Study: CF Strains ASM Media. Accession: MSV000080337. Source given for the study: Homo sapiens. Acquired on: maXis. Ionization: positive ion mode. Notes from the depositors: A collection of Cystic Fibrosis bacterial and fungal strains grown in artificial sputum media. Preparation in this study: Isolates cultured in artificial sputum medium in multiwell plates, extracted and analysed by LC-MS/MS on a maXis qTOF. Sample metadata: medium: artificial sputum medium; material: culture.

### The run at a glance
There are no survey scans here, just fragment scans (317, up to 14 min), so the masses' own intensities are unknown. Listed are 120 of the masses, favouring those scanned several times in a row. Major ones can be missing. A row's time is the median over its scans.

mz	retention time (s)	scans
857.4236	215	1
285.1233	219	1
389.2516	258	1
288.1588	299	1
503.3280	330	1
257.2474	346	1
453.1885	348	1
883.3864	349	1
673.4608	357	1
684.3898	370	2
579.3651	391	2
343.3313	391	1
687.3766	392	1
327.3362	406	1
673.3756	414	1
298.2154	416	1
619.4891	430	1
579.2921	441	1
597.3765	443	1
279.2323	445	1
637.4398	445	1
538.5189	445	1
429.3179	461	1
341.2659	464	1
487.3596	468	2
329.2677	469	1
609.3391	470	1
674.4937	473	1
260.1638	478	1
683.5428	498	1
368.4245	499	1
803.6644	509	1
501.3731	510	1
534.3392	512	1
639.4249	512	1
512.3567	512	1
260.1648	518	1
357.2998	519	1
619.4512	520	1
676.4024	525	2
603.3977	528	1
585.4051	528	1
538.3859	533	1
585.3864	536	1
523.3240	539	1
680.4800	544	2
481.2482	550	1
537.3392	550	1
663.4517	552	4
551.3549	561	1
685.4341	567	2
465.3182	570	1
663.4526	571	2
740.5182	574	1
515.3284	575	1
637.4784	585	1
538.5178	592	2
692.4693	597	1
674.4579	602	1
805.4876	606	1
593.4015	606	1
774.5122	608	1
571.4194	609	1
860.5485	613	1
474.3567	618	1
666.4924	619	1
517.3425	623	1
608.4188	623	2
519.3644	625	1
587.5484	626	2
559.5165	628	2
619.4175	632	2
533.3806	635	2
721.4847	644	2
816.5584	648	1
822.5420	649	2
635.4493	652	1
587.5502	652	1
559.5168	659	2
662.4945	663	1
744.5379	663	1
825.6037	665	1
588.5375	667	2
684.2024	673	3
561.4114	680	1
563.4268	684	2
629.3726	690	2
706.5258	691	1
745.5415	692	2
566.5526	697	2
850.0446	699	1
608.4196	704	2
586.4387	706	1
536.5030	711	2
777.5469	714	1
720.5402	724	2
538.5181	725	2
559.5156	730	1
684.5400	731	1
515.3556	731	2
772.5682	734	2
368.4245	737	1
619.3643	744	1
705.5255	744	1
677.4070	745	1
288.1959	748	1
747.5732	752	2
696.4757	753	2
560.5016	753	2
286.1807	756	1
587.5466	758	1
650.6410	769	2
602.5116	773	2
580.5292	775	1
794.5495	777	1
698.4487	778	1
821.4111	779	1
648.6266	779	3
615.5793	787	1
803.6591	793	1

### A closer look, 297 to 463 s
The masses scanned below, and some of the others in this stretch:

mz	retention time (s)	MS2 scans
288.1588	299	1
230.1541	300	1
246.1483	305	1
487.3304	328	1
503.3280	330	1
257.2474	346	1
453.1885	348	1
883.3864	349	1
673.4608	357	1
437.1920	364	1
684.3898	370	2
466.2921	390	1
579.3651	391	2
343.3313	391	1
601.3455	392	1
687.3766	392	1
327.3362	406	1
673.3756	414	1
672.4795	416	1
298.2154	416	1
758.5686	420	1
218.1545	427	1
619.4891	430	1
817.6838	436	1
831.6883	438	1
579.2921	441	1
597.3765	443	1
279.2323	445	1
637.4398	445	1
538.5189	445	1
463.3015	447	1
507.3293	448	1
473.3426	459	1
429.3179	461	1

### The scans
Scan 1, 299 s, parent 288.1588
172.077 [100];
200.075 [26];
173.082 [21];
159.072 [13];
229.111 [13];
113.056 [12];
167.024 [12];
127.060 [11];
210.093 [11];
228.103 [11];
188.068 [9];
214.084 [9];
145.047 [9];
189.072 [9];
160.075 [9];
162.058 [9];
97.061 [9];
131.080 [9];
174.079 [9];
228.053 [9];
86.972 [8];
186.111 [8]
C17H22NO3+; most likely C17H21NO3 as [M+H]+. No structure assigned.
Peak assignments:
  m/z 228.103 C14H14NO2+ (C3H8O lost)
  m/z 210.093 C14H12NO+
  m/z 186.111 C9H16NO3+
  m/z 172.077 C11H10NO+
  m/z 160.075 C10H10NO+

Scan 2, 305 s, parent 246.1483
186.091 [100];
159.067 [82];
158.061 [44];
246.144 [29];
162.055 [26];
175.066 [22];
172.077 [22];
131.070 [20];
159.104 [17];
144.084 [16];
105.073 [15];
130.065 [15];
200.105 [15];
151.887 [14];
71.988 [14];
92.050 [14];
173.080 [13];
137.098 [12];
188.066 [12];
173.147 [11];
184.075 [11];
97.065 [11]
C15H20NO2+; most likely C15H19NO2 as [M+H]+. No structure assigned. Class: Quinolines and derivatives.
Peak assignments:
  m/z 186.091 C12H12NO+ (C3H8O lost)
  m/z 184.075 C12H10NO+
  m/z 172.077 C11H10NO+ (C4H10O lost)
  m/z 162.055 C9H8NO2+ (C6H12 lost)
  m/z 158.061 C10H8NO+ (C5H12O lost)
  m/z 130.065 C9H8N+
  m/z 97.065 C6H9O+
  m/z 92.050 C6H6N+

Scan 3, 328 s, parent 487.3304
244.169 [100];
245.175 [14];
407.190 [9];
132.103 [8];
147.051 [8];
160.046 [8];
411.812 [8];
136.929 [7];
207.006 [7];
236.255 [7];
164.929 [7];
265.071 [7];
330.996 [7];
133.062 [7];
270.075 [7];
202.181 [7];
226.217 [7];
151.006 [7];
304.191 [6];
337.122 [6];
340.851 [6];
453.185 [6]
The ion is C32H43N2O2+. A better scan would help confirm this.
Peak assignments:
  m/z 244.169 C16H22NO+
  m/z 226.217 C14H28NO+
  m/z 202.181 C11H24NO2+

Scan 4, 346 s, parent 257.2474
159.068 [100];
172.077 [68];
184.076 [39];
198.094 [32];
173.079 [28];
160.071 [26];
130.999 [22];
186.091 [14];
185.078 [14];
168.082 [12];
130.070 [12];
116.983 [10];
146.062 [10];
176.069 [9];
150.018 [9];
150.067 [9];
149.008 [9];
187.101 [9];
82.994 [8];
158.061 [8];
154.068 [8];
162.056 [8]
Unknown.

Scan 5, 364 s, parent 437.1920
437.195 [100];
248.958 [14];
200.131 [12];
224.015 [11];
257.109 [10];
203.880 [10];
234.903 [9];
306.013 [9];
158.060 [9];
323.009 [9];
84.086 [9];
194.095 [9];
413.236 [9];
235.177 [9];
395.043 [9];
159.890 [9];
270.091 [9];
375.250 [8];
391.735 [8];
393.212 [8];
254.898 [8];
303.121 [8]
Ion formula probably C24H30NaO6+. A better scan would help confirm this.

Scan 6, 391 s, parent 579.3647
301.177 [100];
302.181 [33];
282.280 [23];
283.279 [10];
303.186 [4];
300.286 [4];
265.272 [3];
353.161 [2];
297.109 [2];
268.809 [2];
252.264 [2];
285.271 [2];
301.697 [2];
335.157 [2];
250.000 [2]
The ion is C34H52NaO6+. A better scan would help confirm this.
Peak assignments:
  m/z 301.177 C17H26NaO3+

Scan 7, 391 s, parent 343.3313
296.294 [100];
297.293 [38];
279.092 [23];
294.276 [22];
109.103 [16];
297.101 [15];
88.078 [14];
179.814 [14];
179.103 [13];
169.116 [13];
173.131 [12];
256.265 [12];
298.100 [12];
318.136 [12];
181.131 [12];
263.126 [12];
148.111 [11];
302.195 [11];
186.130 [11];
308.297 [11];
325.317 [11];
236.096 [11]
Ion formula probably C20H43N2O2+. A better scan would help confirm this. Some main peaks are unassigned, so the spectrum may be mixed.

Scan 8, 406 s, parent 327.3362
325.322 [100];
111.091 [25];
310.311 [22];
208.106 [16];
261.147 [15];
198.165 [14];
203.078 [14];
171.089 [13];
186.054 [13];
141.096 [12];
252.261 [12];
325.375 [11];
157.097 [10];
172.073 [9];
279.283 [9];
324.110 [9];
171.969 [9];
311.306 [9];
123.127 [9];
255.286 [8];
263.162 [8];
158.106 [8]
The ion is C20H43N2O+. A better scan would help confirm this.

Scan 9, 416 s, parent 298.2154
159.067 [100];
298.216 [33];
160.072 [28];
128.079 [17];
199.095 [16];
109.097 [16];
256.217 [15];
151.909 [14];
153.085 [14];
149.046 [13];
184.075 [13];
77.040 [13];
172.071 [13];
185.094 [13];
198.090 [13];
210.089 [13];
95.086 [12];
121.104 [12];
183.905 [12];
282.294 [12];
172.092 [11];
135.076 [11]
C20H28NO+; most likely C20H27NO as [M+H]+. No structure assigned. Some main peaks are unassigned, so the spectrum may be mixed.

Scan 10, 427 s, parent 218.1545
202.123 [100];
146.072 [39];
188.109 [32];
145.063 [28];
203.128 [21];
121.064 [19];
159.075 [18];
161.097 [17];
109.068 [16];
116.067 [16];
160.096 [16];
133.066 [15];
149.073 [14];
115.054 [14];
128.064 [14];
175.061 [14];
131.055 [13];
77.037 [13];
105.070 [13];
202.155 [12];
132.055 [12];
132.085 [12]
The ion is C14H20NO+. Some main peaks are unassigned, so the spectrum may be mixed.

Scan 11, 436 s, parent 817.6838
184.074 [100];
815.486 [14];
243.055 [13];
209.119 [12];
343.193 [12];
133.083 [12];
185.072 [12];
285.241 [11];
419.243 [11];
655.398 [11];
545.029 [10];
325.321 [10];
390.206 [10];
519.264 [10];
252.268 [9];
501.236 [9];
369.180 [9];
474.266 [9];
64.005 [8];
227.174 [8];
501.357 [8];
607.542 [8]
A weak lead: PC O-38:2, C46H90NO7P, [M+NH4]+. A better scan would help confirm this.
Peak assignments:
  m/z 325.321 C20H41N2O+
  m/z 285.241 C17H33O3+
  m/z 252.268 C17H34N+
  m/z 227.174 C12H23N2O2+
  m/z 184.074 C5H15NO4P+

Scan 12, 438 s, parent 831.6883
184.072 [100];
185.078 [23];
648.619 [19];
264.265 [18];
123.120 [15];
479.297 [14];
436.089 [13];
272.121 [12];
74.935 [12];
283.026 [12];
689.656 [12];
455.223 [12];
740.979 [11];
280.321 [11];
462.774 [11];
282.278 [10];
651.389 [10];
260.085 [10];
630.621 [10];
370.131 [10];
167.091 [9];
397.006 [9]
A weak lead: SM 42:1;O3, C47H95N2O7P, [M+H]+. A better scan would help confirm this.
Peak assignments:
  m/z 630.621 C42H80NO2+
  m/z 282.278 C18H36NO+
  m/z 184.072 C5H15NO4P+

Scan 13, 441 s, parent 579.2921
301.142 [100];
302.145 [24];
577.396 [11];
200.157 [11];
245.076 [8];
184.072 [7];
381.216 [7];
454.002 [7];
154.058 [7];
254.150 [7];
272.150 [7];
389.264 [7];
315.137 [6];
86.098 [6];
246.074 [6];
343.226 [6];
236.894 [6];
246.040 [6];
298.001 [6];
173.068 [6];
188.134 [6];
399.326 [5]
Ion formula probably C32H44NaO8+. A better scan would help confirm this.
Peak assignments:
  m/z 389.264 C22H38NaO4+
  m/z 245.076 C12H14NaO4+

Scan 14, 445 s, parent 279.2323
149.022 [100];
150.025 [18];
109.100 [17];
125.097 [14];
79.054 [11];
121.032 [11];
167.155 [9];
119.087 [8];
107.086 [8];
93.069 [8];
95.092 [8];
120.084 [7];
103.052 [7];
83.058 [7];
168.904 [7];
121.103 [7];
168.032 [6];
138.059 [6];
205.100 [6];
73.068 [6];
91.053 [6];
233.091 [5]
Ion formula probably C18H31O2+. Some main peaks are unassigned, so the spectrum may be mixed.

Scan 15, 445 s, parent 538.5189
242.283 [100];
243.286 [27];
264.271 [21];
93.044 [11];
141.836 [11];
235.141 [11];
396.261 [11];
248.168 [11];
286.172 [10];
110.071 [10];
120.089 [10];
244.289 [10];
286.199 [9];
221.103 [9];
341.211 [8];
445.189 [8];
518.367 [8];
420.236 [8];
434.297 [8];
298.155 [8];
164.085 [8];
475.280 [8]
Ion formula probably C34H68NO3+.
Peak assignments:
  m/z 264.271 C18H34N+
  m/z 242.283 C16H36N+

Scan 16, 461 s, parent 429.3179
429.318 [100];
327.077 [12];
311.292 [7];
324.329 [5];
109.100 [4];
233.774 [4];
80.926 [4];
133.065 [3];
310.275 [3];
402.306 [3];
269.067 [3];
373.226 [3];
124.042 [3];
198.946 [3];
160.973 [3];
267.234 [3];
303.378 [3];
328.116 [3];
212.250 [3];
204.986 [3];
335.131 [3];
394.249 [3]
Neutral losses: HCN to 402.306.

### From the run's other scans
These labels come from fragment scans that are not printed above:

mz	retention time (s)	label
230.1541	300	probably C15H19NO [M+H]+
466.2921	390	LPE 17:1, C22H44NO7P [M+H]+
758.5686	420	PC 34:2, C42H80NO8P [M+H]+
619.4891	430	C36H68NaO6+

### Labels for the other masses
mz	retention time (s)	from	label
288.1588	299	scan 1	probably C17H21NO3 [M+H]+
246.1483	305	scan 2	probably C15H19NO2 [M+H]+
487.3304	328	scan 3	probably C32H43N2O2+
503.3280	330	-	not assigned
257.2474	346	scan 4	not assigned
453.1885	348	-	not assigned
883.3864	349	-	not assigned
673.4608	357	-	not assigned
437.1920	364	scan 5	tentatively C24H30NaO6+
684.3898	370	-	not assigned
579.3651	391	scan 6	probably C34H52NaO6+
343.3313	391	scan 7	tentatively C20H43N2O2+ (the spectrum may be mixed)
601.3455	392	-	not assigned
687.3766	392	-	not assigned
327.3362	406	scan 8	probably C20H43N2O+
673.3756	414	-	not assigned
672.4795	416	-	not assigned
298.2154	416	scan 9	probably C20H27NO [M+H]+ (the spectrum may be mixed)
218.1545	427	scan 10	probably C14H20NO+ (the spectrum may be mixed)
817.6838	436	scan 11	tentatively PC O-38:2, C46H90NO7P [M+NH4]+
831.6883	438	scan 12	tentatively SM 42:1;O3, C47H95N2O7P [M+H]+
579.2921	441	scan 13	tentatively C32H44NaO8+
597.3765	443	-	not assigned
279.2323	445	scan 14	tentatively C18H31O2+ (the spectrum may be mixed)
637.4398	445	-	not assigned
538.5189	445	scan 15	tentatively C34H68NO3+
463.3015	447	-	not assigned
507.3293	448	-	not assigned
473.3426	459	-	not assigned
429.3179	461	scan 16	not assigned